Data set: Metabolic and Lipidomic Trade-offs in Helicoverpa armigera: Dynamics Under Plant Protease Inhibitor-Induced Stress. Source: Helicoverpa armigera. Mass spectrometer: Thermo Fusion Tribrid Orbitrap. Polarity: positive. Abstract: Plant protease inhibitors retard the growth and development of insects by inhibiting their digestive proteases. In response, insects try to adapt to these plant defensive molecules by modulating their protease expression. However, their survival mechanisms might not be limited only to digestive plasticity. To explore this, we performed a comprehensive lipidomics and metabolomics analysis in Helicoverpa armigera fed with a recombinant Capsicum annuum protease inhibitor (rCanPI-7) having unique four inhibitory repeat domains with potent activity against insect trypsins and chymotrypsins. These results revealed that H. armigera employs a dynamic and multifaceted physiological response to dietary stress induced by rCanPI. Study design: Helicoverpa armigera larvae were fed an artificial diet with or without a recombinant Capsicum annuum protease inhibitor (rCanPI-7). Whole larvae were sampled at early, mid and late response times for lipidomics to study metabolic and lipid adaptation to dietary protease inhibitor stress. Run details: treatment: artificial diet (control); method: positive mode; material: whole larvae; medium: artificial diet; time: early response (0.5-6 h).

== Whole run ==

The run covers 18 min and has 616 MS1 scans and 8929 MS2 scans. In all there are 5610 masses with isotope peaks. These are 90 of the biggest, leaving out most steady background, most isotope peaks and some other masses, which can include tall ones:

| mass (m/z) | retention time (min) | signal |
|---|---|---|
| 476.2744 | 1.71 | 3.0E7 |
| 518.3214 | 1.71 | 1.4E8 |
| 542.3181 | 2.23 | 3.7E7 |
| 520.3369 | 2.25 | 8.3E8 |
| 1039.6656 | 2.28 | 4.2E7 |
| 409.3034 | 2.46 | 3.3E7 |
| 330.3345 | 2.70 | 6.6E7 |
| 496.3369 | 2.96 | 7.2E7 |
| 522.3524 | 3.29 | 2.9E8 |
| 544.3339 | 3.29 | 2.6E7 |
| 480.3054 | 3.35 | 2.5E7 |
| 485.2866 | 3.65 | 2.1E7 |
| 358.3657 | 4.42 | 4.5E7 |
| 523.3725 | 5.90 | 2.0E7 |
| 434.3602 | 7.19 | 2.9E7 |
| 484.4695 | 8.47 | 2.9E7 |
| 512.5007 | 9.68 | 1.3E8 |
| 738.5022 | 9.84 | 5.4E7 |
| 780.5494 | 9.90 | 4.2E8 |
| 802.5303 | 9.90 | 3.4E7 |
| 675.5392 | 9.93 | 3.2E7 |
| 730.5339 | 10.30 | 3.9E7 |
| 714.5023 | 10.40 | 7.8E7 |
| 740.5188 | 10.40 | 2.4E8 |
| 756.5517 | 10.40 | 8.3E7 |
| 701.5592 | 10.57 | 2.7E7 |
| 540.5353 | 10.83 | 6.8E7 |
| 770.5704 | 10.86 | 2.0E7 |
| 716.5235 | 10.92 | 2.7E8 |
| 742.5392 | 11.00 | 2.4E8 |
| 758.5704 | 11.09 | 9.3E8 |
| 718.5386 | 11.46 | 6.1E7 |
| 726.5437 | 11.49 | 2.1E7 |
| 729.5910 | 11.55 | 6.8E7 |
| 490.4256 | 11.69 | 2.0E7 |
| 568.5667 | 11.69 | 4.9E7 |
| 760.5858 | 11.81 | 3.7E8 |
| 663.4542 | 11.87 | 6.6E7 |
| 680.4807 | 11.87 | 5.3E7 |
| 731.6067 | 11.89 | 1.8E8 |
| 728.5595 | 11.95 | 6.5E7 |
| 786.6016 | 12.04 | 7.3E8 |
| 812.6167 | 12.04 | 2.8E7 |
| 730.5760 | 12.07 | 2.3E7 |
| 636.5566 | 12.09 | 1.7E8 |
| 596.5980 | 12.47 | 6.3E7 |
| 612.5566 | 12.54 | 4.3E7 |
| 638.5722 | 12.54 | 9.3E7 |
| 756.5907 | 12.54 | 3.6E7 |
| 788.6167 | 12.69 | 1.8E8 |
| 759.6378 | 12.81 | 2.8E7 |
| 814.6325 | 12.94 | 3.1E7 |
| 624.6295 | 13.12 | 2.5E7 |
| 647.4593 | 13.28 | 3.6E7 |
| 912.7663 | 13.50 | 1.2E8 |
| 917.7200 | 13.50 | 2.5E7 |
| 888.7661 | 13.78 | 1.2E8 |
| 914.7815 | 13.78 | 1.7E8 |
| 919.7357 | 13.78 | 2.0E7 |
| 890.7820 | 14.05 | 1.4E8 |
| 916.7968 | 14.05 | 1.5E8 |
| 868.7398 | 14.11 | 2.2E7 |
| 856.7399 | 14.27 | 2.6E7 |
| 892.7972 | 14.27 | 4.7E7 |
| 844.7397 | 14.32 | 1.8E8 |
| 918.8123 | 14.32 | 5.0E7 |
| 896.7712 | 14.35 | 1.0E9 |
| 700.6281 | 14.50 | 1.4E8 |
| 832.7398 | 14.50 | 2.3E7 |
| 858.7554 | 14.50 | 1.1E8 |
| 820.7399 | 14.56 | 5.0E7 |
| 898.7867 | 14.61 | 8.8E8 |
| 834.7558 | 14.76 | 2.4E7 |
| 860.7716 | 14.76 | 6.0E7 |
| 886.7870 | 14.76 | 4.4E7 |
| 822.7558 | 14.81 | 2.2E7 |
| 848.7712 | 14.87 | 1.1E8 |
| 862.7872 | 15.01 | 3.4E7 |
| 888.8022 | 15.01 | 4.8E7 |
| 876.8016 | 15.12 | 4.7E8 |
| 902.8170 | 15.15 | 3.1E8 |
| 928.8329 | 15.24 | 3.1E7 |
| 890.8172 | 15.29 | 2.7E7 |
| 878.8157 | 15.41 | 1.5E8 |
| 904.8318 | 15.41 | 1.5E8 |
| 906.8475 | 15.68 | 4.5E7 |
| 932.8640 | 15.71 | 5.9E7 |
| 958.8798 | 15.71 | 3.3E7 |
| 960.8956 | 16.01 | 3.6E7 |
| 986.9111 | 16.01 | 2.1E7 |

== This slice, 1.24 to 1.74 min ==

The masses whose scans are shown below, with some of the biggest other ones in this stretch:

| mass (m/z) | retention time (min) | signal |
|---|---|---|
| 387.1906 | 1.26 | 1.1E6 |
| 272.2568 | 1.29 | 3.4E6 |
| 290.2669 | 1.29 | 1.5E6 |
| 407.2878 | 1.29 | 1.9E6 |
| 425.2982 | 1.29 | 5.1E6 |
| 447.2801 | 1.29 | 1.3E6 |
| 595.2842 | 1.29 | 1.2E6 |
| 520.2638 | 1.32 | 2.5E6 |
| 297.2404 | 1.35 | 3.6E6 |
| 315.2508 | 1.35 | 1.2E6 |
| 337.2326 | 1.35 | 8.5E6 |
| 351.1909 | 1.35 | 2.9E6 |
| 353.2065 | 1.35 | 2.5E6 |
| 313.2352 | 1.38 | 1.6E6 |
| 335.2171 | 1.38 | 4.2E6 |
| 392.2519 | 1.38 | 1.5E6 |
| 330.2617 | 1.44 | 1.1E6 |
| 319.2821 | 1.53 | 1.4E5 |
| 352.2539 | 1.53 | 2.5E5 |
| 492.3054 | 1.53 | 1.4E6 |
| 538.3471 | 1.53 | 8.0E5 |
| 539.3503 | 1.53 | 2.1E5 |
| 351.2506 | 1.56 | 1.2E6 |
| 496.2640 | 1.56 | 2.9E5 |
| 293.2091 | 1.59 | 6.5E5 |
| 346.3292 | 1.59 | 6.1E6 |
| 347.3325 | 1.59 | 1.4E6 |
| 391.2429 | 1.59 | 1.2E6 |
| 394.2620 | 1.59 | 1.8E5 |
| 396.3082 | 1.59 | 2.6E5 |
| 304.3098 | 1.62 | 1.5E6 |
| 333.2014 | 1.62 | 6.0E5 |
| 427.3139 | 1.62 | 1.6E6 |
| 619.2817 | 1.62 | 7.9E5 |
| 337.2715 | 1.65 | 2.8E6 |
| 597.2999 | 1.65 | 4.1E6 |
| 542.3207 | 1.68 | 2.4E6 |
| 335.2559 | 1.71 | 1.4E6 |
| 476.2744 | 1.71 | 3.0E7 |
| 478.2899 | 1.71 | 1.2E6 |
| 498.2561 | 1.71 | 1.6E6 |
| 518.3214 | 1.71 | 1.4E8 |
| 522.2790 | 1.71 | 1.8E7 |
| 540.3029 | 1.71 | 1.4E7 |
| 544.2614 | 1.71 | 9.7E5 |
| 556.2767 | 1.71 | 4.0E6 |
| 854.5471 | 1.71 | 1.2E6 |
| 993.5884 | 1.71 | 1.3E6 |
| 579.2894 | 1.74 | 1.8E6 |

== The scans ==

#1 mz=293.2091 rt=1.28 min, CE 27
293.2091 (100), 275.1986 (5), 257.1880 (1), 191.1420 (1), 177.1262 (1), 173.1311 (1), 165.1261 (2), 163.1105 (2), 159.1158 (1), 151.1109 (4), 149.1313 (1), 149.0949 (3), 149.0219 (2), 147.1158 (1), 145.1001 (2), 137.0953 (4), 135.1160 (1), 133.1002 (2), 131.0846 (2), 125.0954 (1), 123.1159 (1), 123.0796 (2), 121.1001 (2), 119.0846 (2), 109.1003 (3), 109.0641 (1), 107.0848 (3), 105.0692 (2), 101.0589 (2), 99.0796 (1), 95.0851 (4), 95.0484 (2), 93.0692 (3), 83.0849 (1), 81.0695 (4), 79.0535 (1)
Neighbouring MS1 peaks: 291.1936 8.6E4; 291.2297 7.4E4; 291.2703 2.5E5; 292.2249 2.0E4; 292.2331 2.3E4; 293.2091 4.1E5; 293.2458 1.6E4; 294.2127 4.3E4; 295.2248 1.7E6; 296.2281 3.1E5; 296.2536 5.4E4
Tentative composition C18H29O3+. Estimated probability 0.80.
Fragment ions:
m/z 293.2091 C18H29O3+ precursor
m/z 275.1986 C18H27O2+
m/z 257.1880 C18H25O+
m/z 191.1420 C13H19O+
m/z 177.1262 C12H17O+
m/z 173.1311 C13H17+
m/z 165.1261 C11H17O+
m/z 163.1105 C11H15O+
m/z 159.1158 C12H15+
m/z 151.1109 C10H15O+
m/z 149.1313 C11H17+
m/z 149.0949 C10H13O+
m/z 147.1158 C11H15+
m/z 145.1001 C11H13+
m/z 137.0953 C9H13O+
m/z 135.1160 C10H15+
m/z 133.1002 C10H13+
m/z 131.0846 C10H11+
m/z 125.0954 C8H13O+
m/z 123.1159 C9H15+
m/z 123.0796 C8H11O+
m/z 121.1001 C9H13+
m/z 119.0846 C9H11+
m/z 109.1003 C8H13+
m/z 109.0641 C7H9O+
m/z 107.0848 C8H11+
m/z 105.0692 C8H9+
m/z 101.0589 C5H9O2+
m/z 99.0796 C6H11O+
m/z 95.0851 C7H11+
m/z 95.0484 C6H7O+
m/z 93.0692 C7H9+
m/z 83.0849 C6H11+
m/z 81.0695 C6H9+
m/z 79.0535 C6H7+

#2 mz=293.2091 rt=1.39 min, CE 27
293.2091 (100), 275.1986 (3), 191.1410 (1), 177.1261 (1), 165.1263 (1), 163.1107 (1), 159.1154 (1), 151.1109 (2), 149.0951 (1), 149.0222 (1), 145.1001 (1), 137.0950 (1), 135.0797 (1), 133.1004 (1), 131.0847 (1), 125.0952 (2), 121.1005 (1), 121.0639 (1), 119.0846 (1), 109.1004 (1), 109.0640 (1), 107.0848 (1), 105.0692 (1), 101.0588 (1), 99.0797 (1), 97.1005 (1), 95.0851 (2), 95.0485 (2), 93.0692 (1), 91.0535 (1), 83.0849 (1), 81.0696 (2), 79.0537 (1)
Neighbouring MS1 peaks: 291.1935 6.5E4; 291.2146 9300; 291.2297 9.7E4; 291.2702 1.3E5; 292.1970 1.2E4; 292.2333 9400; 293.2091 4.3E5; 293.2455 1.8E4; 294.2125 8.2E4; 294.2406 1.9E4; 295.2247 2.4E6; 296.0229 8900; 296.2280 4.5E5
Tentative composition C18H29O3+. Estimated probability 0.80.
Fragment ions:
m/z 293.2091 C18H29O3+ precursor
m/z 275.1986 C18H27O2+
m/z 191.1410 C13H19O+
m/z 177.1261 C12H17O+
m/z 165.1263 C11H17O+
m/z 163.1107 C11H15O+
m/z 159.1154 C12H15+
m/z 151.1109 C10H15O+
m/z 149.0951 C10H13O+
m/z 145.1001 C11H13+
m/z 137.0950 C9H13O+
m/z 135.0797 C9H11O+
m/z 133.1004 C10H13+
m/z 131.0847 C10H11+
m/z 125.0952 C8H13O+
m/z 121.1005 C9H13+
m/z 121.0639 C8H9O+
m/z 119.0846 C9H11+
m/z 109.1004 C8H13+
m/z 109.0640 C7H9O+
m/z 107.0848 C8H11+
m/z 105.0692 C8H9+
m/z 101.0588 C5H9O2+
m/z 99.0797 C6H11O+
m/z 97.1005 C7H13+
m/z 95.0851 C7H11+
m/z 95.0485 C6H7O+
m/z 93.0692 C7H9+
m/z 91.0535 C7H7+
m/z 83.0849 C6H11+
m/z 81.0696 C6H9+
m/z 79.0537 C6H7+

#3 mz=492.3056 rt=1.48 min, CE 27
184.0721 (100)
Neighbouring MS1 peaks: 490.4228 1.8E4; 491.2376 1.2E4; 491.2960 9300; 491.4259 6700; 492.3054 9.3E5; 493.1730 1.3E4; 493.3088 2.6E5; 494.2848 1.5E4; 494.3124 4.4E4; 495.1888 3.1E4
Probably LPC 16:2, C24H46NO7P, as [M+H]+. This ion alone may not settle the call. Estimated probability 0.71.
Fragment ions:
m/z 184.0721 C5H15NO4P+

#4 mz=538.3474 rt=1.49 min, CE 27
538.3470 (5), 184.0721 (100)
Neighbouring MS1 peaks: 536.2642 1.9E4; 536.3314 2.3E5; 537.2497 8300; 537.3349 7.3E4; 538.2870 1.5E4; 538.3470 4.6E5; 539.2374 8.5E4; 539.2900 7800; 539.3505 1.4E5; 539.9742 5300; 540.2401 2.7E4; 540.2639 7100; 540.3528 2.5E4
Likely formula C26H52NO8P ([M+H]+, ion C26H53NO8P+). Estimated probability 0.97.
Fragment ions:
m/z 538.3470 C26H53NO8P+ precursor
m/z 184.0721 C5H15NO4P+

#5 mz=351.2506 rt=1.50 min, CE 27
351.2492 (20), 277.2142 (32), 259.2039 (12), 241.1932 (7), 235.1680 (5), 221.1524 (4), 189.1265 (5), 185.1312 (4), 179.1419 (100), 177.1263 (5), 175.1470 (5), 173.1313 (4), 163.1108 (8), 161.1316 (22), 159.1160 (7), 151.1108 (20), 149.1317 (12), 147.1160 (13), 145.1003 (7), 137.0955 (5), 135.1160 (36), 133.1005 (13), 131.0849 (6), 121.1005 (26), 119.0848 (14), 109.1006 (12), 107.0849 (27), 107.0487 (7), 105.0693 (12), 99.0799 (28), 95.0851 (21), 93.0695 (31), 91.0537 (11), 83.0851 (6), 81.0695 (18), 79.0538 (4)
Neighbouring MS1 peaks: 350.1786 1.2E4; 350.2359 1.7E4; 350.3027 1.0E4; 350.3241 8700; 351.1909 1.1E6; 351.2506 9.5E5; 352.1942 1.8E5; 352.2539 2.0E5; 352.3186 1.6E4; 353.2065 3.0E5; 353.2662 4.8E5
The ion is C21H35O4+. Estimated probability 1.00.
Fragment ions:
m/z 351.2492 C21H35O4+ precursor
m/z 277.2142 C18H29O2+
m/z 259.2039 C18H27O+
m/z 241.1932 C18H25+
m/z 235.1680 C15H23O2+
m/z 221.1524 C14H21O2+
m/z 189.1265 C13H17O+
m/z 185.1312 C14H17+
m/z 179.1419 C12H19O+
m/z 177.1263 C12H17O+
m/z 175.1470 C13H19+
m/z 173.1313 C13H17+
m/z 163.1108 C11H15O+
m/z 161.1316 C12H17+
m/z 159.1160 C12H15+
m/z 151.1108 C10H15O+
m/z 149.1317 C11H17+
m/z 147.1160 C11H15+
m/z 145.1003 C11H13+
m/z 137.0955 C9H13O+
m/z 135.1160 C10H15+
m/z 133.1005 C10H13+
m/z 131.0849 C10H11+
m/z 121.1005 C9H13+
m/z 119.0848 C9H11+
m/z 109.1006 C8H13+
m/z 107.0849 C8H11+
m/z 107.0487 C7H7O+
m/z 105.0693 C8H9+
m/z 99.0799 C6H11O+
m/z 95.0851 C7H11+
m/z 93.0695 C7H9+
m/z 91.0537 C7H7+
m/z 83.0851 C6H11+
m/z 81.0695 C6H9+
m/z 79.0538 C6H7+

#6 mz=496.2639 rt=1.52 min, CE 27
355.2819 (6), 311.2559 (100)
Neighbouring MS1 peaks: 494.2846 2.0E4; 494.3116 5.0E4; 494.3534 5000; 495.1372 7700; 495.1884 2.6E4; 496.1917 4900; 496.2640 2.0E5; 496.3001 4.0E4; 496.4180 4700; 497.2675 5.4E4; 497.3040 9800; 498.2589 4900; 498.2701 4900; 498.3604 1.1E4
The ion is C22H43NO9P+. Estimated probability 0.93. Likely class: Glycerophospholipids. This scan alone may not settle the call.
Fragment ions:
m/z 355.2819 C21H39O4+
m/z 311.2559 C19H35O3+

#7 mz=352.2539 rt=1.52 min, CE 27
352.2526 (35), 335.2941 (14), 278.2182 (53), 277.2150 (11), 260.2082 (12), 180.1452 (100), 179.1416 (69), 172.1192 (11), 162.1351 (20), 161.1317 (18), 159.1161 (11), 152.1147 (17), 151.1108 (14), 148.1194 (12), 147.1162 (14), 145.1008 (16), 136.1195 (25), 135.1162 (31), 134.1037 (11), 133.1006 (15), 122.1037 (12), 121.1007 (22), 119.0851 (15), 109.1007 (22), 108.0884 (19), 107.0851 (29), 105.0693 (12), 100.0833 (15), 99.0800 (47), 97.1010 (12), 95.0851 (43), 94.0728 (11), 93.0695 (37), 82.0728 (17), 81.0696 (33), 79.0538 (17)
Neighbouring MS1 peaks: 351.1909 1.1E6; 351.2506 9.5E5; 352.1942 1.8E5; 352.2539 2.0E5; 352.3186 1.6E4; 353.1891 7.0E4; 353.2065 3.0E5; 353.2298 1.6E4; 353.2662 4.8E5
Low-mass fragments fit 147.1162 C11H15+, 145.1008 C11H13+, 135.1162 C10H15+, 133.1006 C10H13+, 121.1007 C9H13+, 119.0851 C9H11+, 109.1007 C8H13+, 107.0851 C8H11+, 105.0693 C8H9+, 97.1010 C7H13+, 95.0851 C7H11+, 93.0695 C7H9+, 81.0696 C6H9+, 79.0538 C6H7+.

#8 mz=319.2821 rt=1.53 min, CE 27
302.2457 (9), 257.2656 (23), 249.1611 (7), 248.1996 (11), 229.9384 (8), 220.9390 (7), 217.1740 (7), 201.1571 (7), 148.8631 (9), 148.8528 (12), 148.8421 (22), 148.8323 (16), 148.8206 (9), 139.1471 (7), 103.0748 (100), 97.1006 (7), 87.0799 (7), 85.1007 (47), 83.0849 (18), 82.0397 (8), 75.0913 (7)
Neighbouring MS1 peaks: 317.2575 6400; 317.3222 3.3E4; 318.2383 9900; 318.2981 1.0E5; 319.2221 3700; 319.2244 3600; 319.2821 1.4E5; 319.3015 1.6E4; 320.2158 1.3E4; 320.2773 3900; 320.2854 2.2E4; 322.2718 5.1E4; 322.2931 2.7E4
Tentative composition C18H39O4+. The call may need more than this one scan. Estimated probability 0.56.
Fragment ions:
m/z 139.1471 C10H19+
m/z 103.0748 C5H11O2+
m/z 97.1006 C7H13+
m/z 87.0799 C5H11O+
m/z 85.1007 C6H13+
m/z 83.0849 C6H11+
Candidates for C18H38O4 [M+H]+, with the chance of each:
0.27 Triethylene Glycol Monododecyl Ether, CCCCCCCCCCCCOCCOCCOCCO
0.73 not listed

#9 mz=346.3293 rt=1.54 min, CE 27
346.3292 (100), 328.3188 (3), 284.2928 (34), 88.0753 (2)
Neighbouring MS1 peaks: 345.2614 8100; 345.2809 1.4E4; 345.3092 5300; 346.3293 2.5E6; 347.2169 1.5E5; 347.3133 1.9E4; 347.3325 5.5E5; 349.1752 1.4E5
[M+H]+ of C20H43NO3; a weak lead is 2-[2-(2-hydroxyethoxy)ethyl-tetradecylamino]ethanol, CCCCCCCCCCCCCCN(CCO)CCOCCO or something close to it. Estimated probability 0.65. Likely class: Organonitrogen compounds.
Fragment ions:
m/z 346.3292 C20H44NO3+ precursor
m/z 328.3188 C20H42NO2+
m/z 284.2928 C18H38NO+
m/z 88.0753 C4H10NO+

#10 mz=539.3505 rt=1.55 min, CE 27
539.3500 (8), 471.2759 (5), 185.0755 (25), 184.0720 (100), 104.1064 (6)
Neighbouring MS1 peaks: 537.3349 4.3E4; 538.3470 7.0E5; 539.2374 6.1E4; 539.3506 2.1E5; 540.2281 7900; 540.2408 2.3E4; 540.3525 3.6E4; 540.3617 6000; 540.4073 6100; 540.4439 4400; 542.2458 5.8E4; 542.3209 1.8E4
Tentative composition C26H53NO8P+. What was isolated is the M+1 isotope of that ion. Estimated probability 0.50.

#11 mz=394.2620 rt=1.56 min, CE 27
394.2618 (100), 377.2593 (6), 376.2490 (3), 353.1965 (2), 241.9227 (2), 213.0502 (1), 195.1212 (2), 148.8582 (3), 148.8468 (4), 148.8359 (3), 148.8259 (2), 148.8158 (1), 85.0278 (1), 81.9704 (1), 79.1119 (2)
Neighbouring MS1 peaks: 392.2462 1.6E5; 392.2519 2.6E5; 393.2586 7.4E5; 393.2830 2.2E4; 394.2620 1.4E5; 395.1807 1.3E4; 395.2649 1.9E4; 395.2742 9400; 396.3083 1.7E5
Tentative composition C21H34N3O4+. What was isolated is the M+2 isotope of that ion.

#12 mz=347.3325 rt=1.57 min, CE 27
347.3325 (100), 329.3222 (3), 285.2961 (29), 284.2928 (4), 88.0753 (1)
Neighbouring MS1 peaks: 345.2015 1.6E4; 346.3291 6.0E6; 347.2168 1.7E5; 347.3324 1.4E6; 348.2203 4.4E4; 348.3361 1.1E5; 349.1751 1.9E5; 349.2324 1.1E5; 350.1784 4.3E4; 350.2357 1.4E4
Tentative composition C20H44NO3+. What was isolated is the M+1 isotope of that ion.

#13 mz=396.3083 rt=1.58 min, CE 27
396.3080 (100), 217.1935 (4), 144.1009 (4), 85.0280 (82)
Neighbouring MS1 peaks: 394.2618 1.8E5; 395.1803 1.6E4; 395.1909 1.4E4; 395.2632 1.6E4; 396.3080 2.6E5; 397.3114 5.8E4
The ion is C23H42NO4+. Estimated probability 1.00. Likely class: Fatty Acyls.
Fragment ions:
m/z 396.3080 C23H42NO4+ precursor
m/z 217.1935 C16H25+
m/z 144.1009 C7H14NO2+
m/z 85.0280 C4H5O2+

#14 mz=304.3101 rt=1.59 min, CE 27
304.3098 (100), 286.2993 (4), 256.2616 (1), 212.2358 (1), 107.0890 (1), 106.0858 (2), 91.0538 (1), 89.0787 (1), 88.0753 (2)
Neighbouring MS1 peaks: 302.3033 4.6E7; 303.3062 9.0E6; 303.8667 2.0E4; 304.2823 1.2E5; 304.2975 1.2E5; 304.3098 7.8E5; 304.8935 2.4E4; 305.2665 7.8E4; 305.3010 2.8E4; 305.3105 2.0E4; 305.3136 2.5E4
Mass differences fit H2O to 286.2993. Low-mass fragments fit 91.0538 C7H7+, 88.0753 C4H10NO+. Commonly read as 91.0538 (benzyl or tropylium), though other structures fit.

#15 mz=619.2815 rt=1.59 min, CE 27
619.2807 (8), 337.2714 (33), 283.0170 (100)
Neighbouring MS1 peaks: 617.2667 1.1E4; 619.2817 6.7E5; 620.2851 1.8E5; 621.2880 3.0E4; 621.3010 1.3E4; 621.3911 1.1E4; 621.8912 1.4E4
Probably LPI 18:2, C27H49O12P, as [M+Na]+. Estimated probability 0.90.
Fragment ions:
m/z 619.2807 C27H49NaO12P+ precursor
m/z 283.0170 C6H13NaO9P+

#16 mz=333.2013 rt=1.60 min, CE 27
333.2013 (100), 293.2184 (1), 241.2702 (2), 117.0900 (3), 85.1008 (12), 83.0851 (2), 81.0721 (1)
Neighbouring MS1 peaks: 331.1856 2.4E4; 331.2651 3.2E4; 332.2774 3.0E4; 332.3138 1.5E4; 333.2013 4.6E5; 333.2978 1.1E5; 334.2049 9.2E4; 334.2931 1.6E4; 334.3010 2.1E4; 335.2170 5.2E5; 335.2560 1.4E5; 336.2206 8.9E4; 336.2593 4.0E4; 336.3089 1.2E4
The ion is C18H30NaO4+. This ion alone may not settle the call. Estimated probability 0.92.
Fragment ions:
m/z 333.2013 C18H30NaO4+ precursor
m/z 117.0900 C6H13O2+
m/z 85.1008 C6H13+
m/z 83.0851 C6H11+

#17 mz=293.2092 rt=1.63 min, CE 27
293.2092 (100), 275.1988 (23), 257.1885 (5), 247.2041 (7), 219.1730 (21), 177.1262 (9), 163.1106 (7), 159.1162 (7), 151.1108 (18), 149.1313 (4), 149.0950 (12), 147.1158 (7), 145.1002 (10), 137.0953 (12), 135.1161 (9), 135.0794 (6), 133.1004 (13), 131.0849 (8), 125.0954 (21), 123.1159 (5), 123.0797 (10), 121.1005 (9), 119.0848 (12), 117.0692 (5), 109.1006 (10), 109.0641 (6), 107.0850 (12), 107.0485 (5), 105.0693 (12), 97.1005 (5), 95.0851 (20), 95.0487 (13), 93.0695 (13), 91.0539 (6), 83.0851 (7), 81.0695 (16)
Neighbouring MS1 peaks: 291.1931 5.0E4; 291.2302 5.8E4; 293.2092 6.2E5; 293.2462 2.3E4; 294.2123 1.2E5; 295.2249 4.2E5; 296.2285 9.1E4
The ion is C18H29O3+. Estimated probability 0.98. Likely class: Fatty Acyls.
Fragment ions:
m/z 293.2092 C18H29O3+ precursor
m/z 275.1988 C18H27O2+
m/z 257.1885 C18H25O+
m/z 247.2041 C17H27O+
m/z 219.1730 C15H23O+
m/z 177.1262 C12H17O+
m/z 163.1106 C11H15O+
m/z 159.1162 C12H15+
m/z 151.1108 C10H15O+
m/z 149.1313 C11H17+
m/z 149.0950 C10H13O+
m/z 147.1158 C11H15+
m/z 145.1002 C11H13+
m/z 137.0953 C9H13O+
m/z 135.1161 C10H15+
m/z 135.0794 C9H11O+
m/z 133.1004 C10H13+
m/z 131.0849 C10H11+
m/z 125.0954 C8H13O+
m/z 123.1159 C9H15+
m/z 123.0797 C8H11O+
m/z 121.1005 C9H13+
m/z 119.0848 C9H11+
m/z 117.0692 C9H9+
m/z 109.1006 C8H13+
m/z 109.0641 C7H9O+
m/z 107.0850 C8H11+
m/z 107.0485 C7H7O+
m/z 105.0693 C8H9+
m/z 97.1005 C7H13+
m/z 95.0851 C7H11+
m/z 95.0487 C6H7O+
m/z 93.0695 C7H9+
m/z 91.0539 C7H7+
m/z 83.0851 C6H11+
m/z 81.0695 C6H9+

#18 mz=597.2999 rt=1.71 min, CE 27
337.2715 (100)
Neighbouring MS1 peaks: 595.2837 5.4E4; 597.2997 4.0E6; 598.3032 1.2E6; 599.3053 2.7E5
Appears at about the same time as scan 15, and together they fit one molecule, C27H49O12P, as [M+Na]+ there and [M+H]+ here. Probably LPI 18:2, C27H49O12P, as [M+H]+. Estimated probability 0.73.
Fragment ions:
m/z 337.2715 C21H37O3+

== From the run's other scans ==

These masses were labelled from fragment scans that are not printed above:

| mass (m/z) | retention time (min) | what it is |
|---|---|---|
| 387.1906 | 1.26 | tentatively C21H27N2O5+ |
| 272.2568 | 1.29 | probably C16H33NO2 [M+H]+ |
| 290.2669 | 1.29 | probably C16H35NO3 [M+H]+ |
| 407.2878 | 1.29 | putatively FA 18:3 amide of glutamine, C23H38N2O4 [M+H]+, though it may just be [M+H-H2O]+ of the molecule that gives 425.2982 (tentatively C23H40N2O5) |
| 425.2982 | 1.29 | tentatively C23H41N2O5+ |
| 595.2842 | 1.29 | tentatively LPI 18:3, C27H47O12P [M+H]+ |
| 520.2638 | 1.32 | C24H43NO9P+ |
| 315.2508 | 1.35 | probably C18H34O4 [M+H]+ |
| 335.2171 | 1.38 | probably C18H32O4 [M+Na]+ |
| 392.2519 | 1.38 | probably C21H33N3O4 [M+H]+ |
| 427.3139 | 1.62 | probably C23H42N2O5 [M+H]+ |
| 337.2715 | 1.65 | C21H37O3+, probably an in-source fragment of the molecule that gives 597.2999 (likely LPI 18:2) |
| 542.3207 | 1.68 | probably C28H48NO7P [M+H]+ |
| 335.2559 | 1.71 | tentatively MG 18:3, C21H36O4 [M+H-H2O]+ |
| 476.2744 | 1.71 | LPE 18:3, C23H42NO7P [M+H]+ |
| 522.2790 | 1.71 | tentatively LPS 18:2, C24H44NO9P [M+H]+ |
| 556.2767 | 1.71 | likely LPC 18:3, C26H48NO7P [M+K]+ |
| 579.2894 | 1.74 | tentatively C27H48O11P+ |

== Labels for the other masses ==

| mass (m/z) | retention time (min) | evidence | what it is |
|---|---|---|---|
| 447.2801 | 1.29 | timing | probably [M+Na]+ of the molecule that gives 425.2982 (tentatively C23H40N2O5) |
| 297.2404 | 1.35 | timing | probably [M+H-H2O]+ of the molecule that gives 315.2508 (C18H34O4) |
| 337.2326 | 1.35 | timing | probably [M+Na]+ of the molecule that gives 315.2508 (C18H34O4) |
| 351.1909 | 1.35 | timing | probably [M+K]+ of the molecule that gives 335.2171 (C18H32O4) |
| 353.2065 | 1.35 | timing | probably [M+K]+ of the molecule that gives 315.2508 (C18H34O4) |
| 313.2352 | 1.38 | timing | probably [M+H]+ of the molecule that gives 335.2171 (C18H32O4) |
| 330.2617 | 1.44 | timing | probably [M+NH4]+ of the molecule that gives 335.2171 (C18H32O4) |
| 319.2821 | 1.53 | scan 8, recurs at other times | tentatively C18H39O4+ (perhaps background, or a peak's tail) |
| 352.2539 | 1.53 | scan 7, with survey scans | probably an isotope peak of 351.2506 |
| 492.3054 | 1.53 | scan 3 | likely LPC 16:2, C24H46NO7P [M+H]+ |
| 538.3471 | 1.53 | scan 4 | probably C26H52NO8P [M+H]+ |
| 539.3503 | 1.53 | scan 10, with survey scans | probably an isotope peak of 538.3471 |
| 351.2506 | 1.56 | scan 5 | C21H35O4+ |
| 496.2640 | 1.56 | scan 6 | probably C22H43NO9P+ |
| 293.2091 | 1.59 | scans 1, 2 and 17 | tentatively C18H29O3+ |
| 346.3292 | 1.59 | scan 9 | tentatively 2-[2-(2-hydroxyethoxy)ethyl-tetradecylamino]ethanol or an isomer, C20H43NO3 [M+H]+, usually a lab contaminant |
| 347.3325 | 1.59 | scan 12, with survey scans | probably an isotope peak of 346.3292 |
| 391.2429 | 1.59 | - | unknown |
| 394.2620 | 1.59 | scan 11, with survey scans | probably an isotope peak of 393.2586 |
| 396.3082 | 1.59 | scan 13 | C23H42NO4+ |
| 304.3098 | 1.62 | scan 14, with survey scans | probably an isotope peak of 302.3034 |
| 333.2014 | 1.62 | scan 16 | probably C18H30NaO4+ |
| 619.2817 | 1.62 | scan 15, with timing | probably [M+Na]+ of the molecule that gives 597.2999 (likely LPI 18:2) |
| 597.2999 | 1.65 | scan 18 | likely LPI 18:2, C27H49O12P [M+H]+ |
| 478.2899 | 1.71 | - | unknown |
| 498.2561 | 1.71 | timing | probably [M+Na]+ of the molecule that gives 476.2744 (LPE 18:3) |
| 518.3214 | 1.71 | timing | probably [M+H]+ of the molecule that gives 556.2767 (likely LPC 18:3) |
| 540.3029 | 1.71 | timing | probably [M+Na]+ of the molecule that gives 556.2767 (likely LPC 18:3) |
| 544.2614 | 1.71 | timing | probably [M+Na]+ of the molecule that gives 522.2790 (tentatively LPS 18:2) |
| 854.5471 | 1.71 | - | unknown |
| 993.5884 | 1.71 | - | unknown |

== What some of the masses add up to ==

- At 1.29 min, 2 masses probably come from one molecule, C23H40N2O5: 425.2982 [M+H]+ and 447.2801 [M+Na]+.
- At 1.35 min, 4 masses probably come from one molecule, C18H34O4: 315.2508 [M+H]+, 337.2326 [M+Na]+, 353.2065 [M+K]+ and 297.2404 [M+H-H2O]+.
- At 1.38 min, 4 masses probably come from one molecule, C18H32O4: 335.2171 [M+Na]+, 313.2352 [M+H]+, 330.2617 [M+NH4]+ and 351.1909 [M+K]+.
- At 1.65 min, 3 masses probably come from one molecule, likely LPI 18:2 (C27H49O12P): 597.2999 [M+H]+, 619.2817 [M+Na]+ and 337.2715 fragment.
- At 1.71 min, 2 masses probably come from one molecule, LPE 18:3 (C23H42NO7P): 476.2744 [M+H]+ and 498.2561 [M+Na]+.
- At 1.71 min, 3 masses probably come from one molecule, likely LPC 18:3 (C26H48NO7P): 556.2767 [M+K]+, 518.3214 [M+H]+ and 540.3029 [M+Na]+.
- At 1.71 min, 2 masses probably come from one molecule, tentatively LPS 18:2 (C24H44NO9P): 522.2790 [M+H]+ and 544.2614 [M+Na]+.